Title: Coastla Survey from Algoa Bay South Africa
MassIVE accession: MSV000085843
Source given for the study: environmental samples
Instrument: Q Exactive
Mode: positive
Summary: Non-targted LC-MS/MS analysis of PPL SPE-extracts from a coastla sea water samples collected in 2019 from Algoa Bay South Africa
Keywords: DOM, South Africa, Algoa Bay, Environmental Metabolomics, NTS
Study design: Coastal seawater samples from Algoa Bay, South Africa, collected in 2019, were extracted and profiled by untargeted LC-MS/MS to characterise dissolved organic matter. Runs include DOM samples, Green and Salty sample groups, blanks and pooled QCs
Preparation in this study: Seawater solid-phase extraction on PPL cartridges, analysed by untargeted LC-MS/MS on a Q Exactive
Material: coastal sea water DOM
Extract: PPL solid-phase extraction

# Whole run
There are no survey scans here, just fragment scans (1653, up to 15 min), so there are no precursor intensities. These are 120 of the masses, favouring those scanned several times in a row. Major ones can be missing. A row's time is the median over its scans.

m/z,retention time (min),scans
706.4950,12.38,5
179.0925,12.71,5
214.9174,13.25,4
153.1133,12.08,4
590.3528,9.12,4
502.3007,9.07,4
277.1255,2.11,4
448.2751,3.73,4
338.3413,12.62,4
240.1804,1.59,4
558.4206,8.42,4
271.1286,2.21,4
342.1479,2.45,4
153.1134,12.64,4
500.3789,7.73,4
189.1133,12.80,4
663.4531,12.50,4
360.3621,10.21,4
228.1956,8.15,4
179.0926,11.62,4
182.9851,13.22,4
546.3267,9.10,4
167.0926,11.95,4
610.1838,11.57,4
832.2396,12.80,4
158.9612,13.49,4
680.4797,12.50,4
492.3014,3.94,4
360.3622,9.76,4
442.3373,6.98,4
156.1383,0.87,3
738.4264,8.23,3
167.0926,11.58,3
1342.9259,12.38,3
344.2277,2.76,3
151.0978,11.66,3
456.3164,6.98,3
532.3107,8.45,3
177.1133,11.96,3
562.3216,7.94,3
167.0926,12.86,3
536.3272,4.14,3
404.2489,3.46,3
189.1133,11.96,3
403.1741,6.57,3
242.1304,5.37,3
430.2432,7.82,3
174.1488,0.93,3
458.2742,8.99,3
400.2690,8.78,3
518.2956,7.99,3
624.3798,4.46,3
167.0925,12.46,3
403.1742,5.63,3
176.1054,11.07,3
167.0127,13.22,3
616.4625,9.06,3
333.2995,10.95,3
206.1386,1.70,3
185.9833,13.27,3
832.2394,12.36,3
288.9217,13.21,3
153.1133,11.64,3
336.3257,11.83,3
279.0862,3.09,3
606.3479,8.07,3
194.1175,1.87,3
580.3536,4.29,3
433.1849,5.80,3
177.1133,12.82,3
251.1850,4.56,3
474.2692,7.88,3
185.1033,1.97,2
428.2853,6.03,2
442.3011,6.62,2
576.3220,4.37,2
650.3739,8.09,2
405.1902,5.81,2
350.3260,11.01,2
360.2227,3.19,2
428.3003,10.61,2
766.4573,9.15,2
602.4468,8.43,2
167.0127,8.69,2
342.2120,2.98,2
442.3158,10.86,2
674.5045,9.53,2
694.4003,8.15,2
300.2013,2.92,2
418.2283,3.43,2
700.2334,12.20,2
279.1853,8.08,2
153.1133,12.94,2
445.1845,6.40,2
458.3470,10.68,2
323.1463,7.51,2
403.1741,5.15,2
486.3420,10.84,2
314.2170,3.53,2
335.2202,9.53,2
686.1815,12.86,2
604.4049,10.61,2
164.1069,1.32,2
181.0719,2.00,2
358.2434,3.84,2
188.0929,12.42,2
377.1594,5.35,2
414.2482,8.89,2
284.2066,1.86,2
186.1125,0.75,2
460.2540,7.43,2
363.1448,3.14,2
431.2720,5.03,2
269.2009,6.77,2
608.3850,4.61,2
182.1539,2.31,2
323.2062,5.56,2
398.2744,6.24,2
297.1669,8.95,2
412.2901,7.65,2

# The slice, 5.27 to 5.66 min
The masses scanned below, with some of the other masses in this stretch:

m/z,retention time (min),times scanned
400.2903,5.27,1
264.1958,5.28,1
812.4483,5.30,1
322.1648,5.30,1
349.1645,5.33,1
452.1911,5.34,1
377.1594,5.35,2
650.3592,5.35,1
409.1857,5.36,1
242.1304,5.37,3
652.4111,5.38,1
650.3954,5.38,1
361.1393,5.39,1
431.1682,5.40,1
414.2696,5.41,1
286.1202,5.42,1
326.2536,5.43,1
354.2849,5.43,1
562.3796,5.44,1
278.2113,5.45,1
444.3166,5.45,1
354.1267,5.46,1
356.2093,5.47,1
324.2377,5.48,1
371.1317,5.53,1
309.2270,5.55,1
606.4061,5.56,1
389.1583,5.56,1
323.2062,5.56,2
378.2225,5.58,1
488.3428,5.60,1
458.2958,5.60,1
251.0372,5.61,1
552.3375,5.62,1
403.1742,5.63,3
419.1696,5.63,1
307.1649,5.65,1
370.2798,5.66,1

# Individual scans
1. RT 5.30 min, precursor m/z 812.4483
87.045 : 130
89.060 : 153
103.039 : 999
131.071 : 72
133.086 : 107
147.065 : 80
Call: Fragments with one fitting formula: 133.086 C6H13O3+, 131.071 C6H11O3+, 103.039 C4H7O3+, 89.060 C4H9O2+, 87.045 C4H7O2+.

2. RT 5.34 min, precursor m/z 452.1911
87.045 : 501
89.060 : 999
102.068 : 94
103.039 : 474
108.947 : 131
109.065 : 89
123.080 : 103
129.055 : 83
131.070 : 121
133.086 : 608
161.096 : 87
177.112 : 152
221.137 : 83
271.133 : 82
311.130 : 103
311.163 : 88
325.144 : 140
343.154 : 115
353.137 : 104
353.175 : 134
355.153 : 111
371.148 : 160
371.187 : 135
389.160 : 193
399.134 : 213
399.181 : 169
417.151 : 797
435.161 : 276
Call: Likely formula C22H26O9 ([M+NH4]+, ion C22H30NO9+).
Fragment ions:
  87.045 = C4H7O2+
  89.060 = C4H9O2+
  103.039 = C4H7O3+
  109.065 = C7H9O+
  123.080 = C8H11O+
  129.055 = C6H9O3+
  131.070 = C6H11O3+
  133.086 = C6H13O3+
  161.096 = C11H13O+
  177.112 = C8H17O4+
  271.133 = C17H19O3+ (loss of C5H11NO6)
  325.144 = C20H21O4+
  343.154 = C20H23O5+ (loss of C2H7NO4)
  389.160 = C21H25O7+ (loss of CH5NO2)

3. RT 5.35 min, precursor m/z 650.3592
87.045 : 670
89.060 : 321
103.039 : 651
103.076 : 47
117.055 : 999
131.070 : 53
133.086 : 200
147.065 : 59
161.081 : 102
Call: [M+NH4]+ of C27H52O16, probably COC(=O)COCCOCCOCCOCCOCCOCCOCCOCCOCCOCCOCCOCC(=O)O.
Structure candidates for C27H52O16 [M+NH4]+, most likely first:
  COC(=O)COCCOCCOCCOCCOCCOCCOCCOCCOCCOCCOCCOCC(=O)O, p=0.70
  not listed, p=0.30
Fragment ions:
  87.045 = C4H7O2+
  89.060 = C4H9O2+
  103.039 = C4H7O3+
  103.076 = C5H11O2+
  117.055 = C5H9O3+
  131.070 = C6H11O3+
  133.086 = C6H13O3+
  147.065 = C6H11O4+
  161.081 = C7H13O4+

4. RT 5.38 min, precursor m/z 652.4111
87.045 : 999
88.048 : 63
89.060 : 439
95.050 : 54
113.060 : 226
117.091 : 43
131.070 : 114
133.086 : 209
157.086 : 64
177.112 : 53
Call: Tentatively HO-PEG14-OH, OCCOCCOCCOCCOCCOCCOCCOCCOCCOCCOCCOCCOCCOCCO (C28H58O15, [M+NH4]+). Likely class: Organooxygen compounds.
Structure candidates for C28H58O15 [M+NH4]+, most likely first:
  HO-PEG14-OH, OCCOCCOCCOCCOCCOCCOCCOCCOCCOCCOCCOCCOCCOCCO, p=0.68
  not listed, p=0.32
Fragment ions:
  87.045 = C4H7O2+
  89.060 = C4H9O2+
  95.050 = C6H7O+
  113.060 = C6H9O2+
  117.091 = C6H13O2+
  131.070 = C6H11O3+
  133.086 = C6H13O3+
  157.086 = C8H13O3+
  177.112 = C8H17O4+

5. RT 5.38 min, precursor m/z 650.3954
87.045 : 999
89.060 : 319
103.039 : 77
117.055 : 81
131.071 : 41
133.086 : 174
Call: [M+NH4]+ of C28H56O15, probably CC(=O)OCCOCCOCCOCCOCCOCCOCCOCCOCCOCCOCCOCCOCCO. Likely class: Carboxylic acids and derivatives.
Structure candidates for C28H56O15 [M+NH4]+, most likely first:
  CC(=O)OCCOCCOCCOCCOCCOCCOCCOCCOCCOCCOCCOCCOCCO, p=0.74
  not listed, p=0.26
Fragment ions:
  87.045 = C4H7O2+
  89.060 = C4H9O2+
  103.039 = C4H7O3+
  117.055 = C5H9O3+
  131.071 = C6H11O3+
  133.086 = C6H13O3+

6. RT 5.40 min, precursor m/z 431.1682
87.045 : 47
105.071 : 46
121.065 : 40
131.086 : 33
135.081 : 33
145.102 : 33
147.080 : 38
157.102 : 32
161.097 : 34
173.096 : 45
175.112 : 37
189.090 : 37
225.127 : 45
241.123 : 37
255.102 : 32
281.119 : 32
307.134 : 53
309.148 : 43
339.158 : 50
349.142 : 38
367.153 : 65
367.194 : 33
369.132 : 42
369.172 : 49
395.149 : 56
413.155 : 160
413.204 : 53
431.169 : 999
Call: Losses from the precursor: 2 H2O to 395.149, CH2O2 + H2O to 367.153. Fragments with one fitting formula: 145.102 C11H13+, 135.081 C9H11O+, 121.065 C8H9O+, 105.071 C8H9+, 87.045 C4H7O2+.

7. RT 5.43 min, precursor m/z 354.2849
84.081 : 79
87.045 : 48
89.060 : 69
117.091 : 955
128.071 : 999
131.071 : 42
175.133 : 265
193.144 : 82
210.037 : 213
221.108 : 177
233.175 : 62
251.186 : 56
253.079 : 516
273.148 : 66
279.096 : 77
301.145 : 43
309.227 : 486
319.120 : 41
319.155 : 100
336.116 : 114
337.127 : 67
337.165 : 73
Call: Ion formula probably C17H40NO6+. A better scan would help confirm this.
Fragment ions:
  87.045 = C4H7O2+
  89.060 = C4H9O2+
  117.091 = C6H13O2+
  131.071 = C6H11O3+
  175.133 = C9H19O3+
  193.144 = C9H21O4+ (loss of C8H19NO2)
  251.186 = C12H27O5+ (loss of C5H13NO)
  309.227 = C15H33O6+ (loss of C2H7N)

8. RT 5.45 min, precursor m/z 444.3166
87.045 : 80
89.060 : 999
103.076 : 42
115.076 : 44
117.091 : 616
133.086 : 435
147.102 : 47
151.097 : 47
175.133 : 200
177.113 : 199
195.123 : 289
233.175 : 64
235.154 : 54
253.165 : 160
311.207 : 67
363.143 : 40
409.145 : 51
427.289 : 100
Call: Likely formula C20H42O9 ([M+NH4]+, ion C20H46NO9+). Likely class: Organooxygen compounds. A better scan would help confirm this.
Fragment ions:
  87.045 = C4H7O2+
  89.060 = C4H9O2+
  103.076 = C5H11O2+
  115.076 = C6H11O2+
  117.091 = C6H13O2+
  133.086 = C6H13O3+
  147.102 = C7H15O3+
  151.097 = C6H15O4+
  175.133 = C9H19O3+
  177.113 = C8H17O4+
  195.123 = C8H19O5+
  233.175 = C12H25O4+
  235.154 = C11H23O5+
  253.165 = C11H25O6+ (loss of C9H21NO3)
  311.207 = C14H31O7+ (loss of C6H15NO2)

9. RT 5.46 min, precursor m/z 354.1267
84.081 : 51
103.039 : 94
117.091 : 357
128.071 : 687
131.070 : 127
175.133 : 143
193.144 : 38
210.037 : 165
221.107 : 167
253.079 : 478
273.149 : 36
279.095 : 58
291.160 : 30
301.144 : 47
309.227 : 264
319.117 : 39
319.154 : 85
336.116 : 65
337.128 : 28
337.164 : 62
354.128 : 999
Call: Likely formula C19H19N3O2S ([M+H]+, ion C19H20N3O2S+). Likely class: Benzothiazepines.
Structure candidates for C19H19N3O2S [M+H]+, most likely first:
  O=C(O)CN1CCN(C2=Nc3ccccc3Sc3ccccc32)CC1 (in silico), p=0.19
  not listed, p=0.81
Fragment ions:
  84.081 = C5H10N+
  117.091 = C6H13O2+
  128.071 = C6H10NO2+
  210.037 = C13H8NS+ (loss of C6H12N2O2)
  221.107 = C15H13N2+ (loss of C4H7NO2S)
  253.079 = C15H13N2S+ (loss of C4H7NO2)
  279.095 = C17H15N2S+ (loss of C2H5NO2)
  354.128 = C19H20N3O2S+ (precursor)

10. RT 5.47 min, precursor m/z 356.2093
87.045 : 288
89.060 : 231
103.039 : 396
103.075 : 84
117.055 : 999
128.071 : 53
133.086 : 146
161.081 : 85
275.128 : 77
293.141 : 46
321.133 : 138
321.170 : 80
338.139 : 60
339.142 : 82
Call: Fragments with one fitting formula: 133.086 C6H13O3+, 128.071 C6H10NO2+, 117.055 C5H9O3+, 103.075 C5H11O2+, 103.039 C4H7O3+, 89.060 C4H9O2+, 87.045 C4H7O2+.

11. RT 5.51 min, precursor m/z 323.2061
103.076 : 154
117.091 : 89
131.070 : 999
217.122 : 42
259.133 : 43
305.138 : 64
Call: Ion formula probably C15H31O7+.
Fragment ions:
  103.076 = C5H11O2+
  117.091 = C6H13O2+
  131.070 = C6H11O3+ (loss of C9H20O4)

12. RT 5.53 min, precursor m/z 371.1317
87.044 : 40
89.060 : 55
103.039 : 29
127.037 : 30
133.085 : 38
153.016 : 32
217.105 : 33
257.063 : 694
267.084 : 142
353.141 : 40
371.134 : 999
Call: Fragments with one fitting formula: 89.060 C4H9O2+, 87.044 C4H7O2+.

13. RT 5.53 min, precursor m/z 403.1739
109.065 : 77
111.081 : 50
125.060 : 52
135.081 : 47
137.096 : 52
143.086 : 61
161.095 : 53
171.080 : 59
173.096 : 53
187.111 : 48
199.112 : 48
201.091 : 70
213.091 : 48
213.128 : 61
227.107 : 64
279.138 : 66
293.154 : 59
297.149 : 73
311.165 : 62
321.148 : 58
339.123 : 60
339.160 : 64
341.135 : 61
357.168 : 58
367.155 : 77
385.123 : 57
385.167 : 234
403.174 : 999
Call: Ion formula probably C22H27O7+. May be an in-source fragment.
Fragment ions:
  109.065 = C7H9O+
  111.081 = C7H11O+
  125.060 = C7H9O2+
  135.081 = C9H11O+
  137.096 = C9H13O+
  143.086 = C11H11+
  161.095 = C11H13O+
  171.080 = C12H11O+
  173.096 = C12H13O+
  187.111 = C13H15O+
  199.112 = C14H15O+
  201.091 = C13H13O2+
  213.091 = C14H13O2+ (loss of C8H14O5)
  213.128 = C15H17O+ (loss of C7H10O6)
  227.107 = C15H15O2+ (loss of C7H12O5)
  279.138 = C19H19O2+ (loss of C3H8O5)
  293.154 = C20H21O2+ (loss of C2H6O5)
  297.149 = C19H21O3+ (loss of C3H6O4)
  311.165 = C20H23O3+ (loss of C2H4O4)
  321.148 = C21H21O3+
  339.123 = C20H19O5+
  339.160 = C21H23O4+ (loss of CH2O2 + H2O)
  367.155 = C22H23O5+ (loss of 2 H2O)
  385.167 = C22H25O6+ (loss of H2O)
  403.174 = C22H27O7+ (precursor)

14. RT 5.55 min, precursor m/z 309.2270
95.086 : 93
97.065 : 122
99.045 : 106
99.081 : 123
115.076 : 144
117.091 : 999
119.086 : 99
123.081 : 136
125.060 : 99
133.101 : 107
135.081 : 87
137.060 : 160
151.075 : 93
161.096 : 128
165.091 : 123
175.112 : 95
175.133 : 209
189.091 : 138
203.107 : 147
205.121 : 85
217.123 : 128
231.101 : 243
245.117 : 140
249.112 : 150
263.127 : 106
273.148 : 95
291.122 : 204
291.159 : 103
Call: [M+H]+ of C15H32O6; a weak lead is PPG (5), CC(O)COC(C)COC(C)COC(C)COC(C)CO or something close to it.
Fragment ions:
  95.086 = C7H11+
  97.065 = C6H9O+
  99.045 = C5H7O2+
  99.081 = C6H11O+
  115.076 = C6H11O2+
  117.091 = C6H13O2+ (loss of C9H20O4)
  119.086 = C9H11+
  123.081 = C8H11O+
  125.060 = C7H9O2+
  133.101 = C10H13+
  135.081 = C9H11O+
  137.060 = C8H9O2+
  151.075 = C9H11O2+
  161.096 = C11H13O+
  165.091 = C10H13O2+
  175.133 = C9H19O3+ (loss of C6H14O3)

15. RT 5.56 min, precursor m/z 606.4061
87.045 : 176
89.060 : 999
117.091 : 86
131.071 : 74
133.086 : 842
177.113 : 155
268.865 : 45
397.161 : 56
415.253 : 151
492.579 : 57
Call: Likely formula C27H56O13 ([M+NH4]+, ion C27H60NO13+). Likely class: Organooxygen compounds.
Fragment ions:
  87.045 = C4H7O2+
  89.060 = C4H9O2+
  117.091 = C6H13O2+
  131.071 = C6H11O3+
  133.086 = C6H13O3+
  177.113 = C8H17O4+

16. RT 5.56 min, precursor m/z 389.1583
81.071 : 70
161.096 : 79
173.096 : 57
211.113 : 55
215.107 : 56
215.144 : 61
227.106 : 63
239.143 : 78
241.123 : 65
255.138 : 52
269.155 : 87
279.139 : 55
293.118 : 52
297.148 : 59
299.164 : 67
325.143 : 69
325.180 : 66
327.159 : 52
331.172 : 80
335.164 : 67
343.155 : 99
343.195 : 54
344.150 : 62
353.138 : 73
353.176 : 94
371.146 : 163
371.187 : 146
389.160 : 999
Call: Ion formula probably C19H26NaO7+. This ion alone may not settle the call.
Fragment ions:
  81.071 = C6H9+
  161.096 = C11H13O+
  173.096 = C12H13O+
  211.113 = C15H15O+
  215.107 = C14H15O2+ (loss of C5H11NaO5)
  215.144 = C15H19O+ (loss of C4H7NaO6)
  227.106 = C13H16NaO2+ (loss of C6H10O5)
  239.143 = C17H19O+
  241.123 = C16H17O2+
  255.138 = C17H19O2+
  269.155 = C18H21O2+
  293.118 = C19H17O3+
  297.148 = C19H21O3+
  389.160 = C19H26NaO7+ (precursor)

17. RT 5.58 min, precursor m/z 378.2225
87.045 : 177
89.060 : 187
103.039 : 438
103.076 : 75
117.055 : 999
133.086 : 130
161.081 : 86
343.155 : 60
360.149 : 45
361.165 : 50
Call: Fragments with one fitting formula: 133.086 C6H13O3+, 117.055 C5H9O3+, 103.076 C5H11O2+, 103.039 C4H7O3+, 89.060 C4H9O2+, 87.045 C4H7O2+. Candidate ion formulas, none certain: C16H32N3O7+, score 0.10.

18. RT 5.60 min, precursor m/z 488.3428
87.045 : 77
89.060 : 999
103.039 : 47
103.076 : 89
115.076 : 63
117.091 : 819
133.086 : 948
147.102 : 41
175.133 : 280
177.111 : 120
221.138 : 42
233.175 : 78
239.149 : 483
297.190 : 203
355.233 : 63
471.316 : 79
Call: Likely formula C22H46O10 ([M+NH4]+, ion C22H50NO10+). Likely class: Organooxygen compounds.
Structure candidates for C22H46O10 [M+NH4]+, most likely first:
  CC(CO)OCC(C)OCC(C)OCC(C)OCCOCCOCCOCCOCCO (in silico), p=0.16
  CC(O)COC(C)COC(C)COC(C)COCCOCCOCCOCCOCCO (in silico), p=0.03
  not listed, p=0.81
Fragment ions:
  87.045 = C4H7O2+
  89.060 = C4H9O2+
  103.039 = C4H7O3+
  103.076 = C5H11O2+
  115.076 = C6H11O2+
  117.091 = C6H13O2+
  133.086 = C6H13O3+
  147.102 = C7H15O3+
  175.133 = C9H19O3+
  221.138 = C10H21O5+
  233.175 = C12H25O4+
  239.149 = C10H23O6+
  355.233 = C16H35O8+ (loss of C6H15NO2)

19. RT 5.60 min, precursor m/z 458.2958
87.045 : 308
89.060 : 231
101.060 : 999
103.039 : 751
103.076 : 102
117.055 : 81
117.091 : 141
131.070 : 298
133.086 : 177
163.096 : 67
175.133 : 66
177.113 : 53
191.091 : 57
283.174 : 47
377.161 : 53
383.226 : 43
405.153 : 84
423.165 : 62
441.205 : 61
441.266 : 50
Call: Likely formula C20H40O10 ([M+NH4]+, ion C20H44NO10+).
Fragment ions:
  87.045 = C4H7O2+
  89.060 = C4H9O2+
  101.060 = C5H9O2+
  103.039 = C4H7O3+
  103.076 = C5H11O2+
  117.055 = C5H9O3+
  117.091 = C6H13O2+
  131.070 = C6H11O3+
  133.086 = C6H13O3+
  163.096 = C7H15O4+
  175.133 = C9H19O3+
  177.113 = C8H17O4+
  191.091 = C8H15O5+

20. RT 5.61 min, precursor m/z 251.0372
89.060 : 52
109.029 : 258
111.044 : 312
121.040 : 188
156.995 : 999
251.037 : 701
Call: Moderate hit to Bisphenol S, c1cc(O)ccc1S(=O)(=O)c1ccc(O)cc1; C12H10O4S as [M+H]+. The formula is firmer than the structure.
Fragment ions:
  109.029 = C6H5O2+ (loss of C6H6O2S)
  111.044 = C6H7O2+ (loss of C6H4O2S)
  156.995 = C6H5O3S+ (loss of C6H6O)
  251.037 = C12H11O4S+ (precursor)

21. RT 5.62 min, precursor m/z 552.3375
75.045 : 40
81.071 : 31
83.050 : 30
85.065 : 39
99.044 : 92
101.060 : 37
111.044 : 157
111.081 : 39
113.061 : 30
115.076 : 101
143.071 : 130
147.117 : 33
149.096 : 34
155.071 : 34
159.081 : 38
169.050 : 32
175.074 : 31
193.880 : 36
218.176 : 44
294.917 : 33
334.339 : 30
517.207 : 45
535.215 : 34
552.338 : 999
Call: Fragments with one fitting formula: 149.096 C10H13O+, 143.071 C7H11O3+, 115.076 C6H11O2+, 111.081 C7H11O+, 111.044 C6H7O2+, 101.060 C5H9O2+, 99.044 C5H7O2+, 85.065 C5H9O+, 83.050 C5H7O+, 75.045 C3H7O2+.

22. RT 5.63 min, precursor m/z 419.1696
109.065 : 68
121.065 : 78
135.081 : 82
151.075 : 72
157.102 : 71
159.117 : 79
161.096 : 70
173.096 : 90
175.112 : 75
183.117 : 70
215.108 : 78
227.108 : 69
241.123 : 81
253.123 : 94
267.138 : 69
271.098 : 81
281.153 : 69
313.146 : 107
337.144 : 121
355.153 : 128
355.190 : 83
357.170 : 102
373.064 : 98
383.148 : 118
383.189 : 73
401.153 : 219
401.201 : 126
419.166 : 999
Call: Fragments with one fitting formula: 159.117 C12H15+, 157.102 C12H13+, 135.081 C9H11O+, 121.065 C8H9O+, 109.065 C7H9O+.

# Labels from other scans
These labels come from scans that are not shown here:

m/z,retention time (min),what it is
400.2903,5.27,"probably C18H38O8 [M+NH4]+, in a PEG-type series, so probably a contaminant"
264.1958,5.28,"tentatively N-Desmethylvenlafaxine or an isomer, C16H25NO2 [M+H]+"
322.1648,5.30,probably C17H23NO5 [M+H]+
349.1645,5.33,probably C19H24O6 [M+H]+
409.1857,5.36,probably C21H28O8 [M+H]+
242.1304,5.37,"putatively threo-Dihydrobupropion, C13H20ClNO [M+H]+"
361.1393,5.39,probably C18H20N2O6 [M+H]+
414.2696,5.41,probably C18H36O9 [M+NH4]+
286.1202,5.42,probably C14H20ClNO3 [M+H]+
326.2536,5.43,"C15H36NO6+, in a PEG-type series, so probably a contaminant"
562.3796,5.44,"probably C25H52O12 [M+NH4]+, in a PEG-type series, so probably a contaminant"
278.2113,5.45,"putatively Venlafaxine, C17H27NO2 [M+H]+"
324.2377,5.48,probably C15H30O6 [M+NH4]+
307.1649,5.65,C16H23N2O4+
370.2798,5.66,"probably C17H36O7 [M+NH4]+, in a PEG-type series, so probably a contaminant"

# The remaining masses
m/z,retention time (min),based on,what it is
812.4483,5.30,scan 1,unknown
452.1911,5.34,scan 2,probably C22H26O9 [M+NH4]+
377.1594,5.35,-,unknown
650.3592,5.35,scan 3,"likely COC(=O)COCCOCCOCCOCCOCCOCCOCCOCCOCCOCCOCCOCC(=O)O, C27H52O16 [M+NH4]+, usually a lab contaminant"
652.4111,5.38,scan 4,"tentatively HO-PEG14-OH, C28H58O15 [M+NH4]+, usually a lab contaminant"
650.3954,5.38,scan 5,"likely CC(=O)OCCOCCOCCOCCOCCOCCOCCOCCOCCOCCOCCOCCOCCO, C28H56O15 [M+NH4]+, usually a lab contaminant"
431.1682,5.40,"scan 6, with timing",probably [M+Na]+ of the molecule that gives 409.1857 (C21H28O8)
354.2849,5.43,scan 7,tentatively C17H40NO6+
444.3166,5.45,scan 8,"probably C20H42O9 [M+NH4]+, in a PEG-type series, so probably a contaminant"
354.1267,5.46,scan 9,probably C19H19N3O2S [M+H]+
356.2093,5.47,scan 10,unknown
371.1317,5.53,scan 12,unknown
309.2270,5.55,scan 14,"tentatively PPG (5) or an isomer, C15H32O6 [M+H]+, usually a lab contaminant"
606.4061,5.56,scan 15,"probably C27H56O13 [M+NH4]+, in a PEG-type series, so probably a contaminant"
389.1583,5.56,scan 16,tentatively C19H26NaO7+
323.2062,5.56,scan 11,tentatively C15H31O7+
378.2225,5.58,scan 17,unknown
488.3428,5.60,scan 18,"probably C22H46O10 [M+NH4]+, in a PEG-type series, so probably a contaminant"
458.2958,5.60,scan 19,probably C20H40O10 [M+NH4]+
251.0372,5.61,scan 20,"tentatively Bisphenol S or an isomer, C12H10O4S [M+H]+, usually a lab contaminant"
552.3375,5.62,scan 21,unknown
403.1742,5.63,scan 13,tentatively C22H27O7+
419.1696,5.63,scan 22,unknown

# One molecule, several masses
- At 5.36 min, 2 masses probably come from one molecule, C21H28O8: 409.1857 [M+H]+ and 431.1682 [M+Na]+.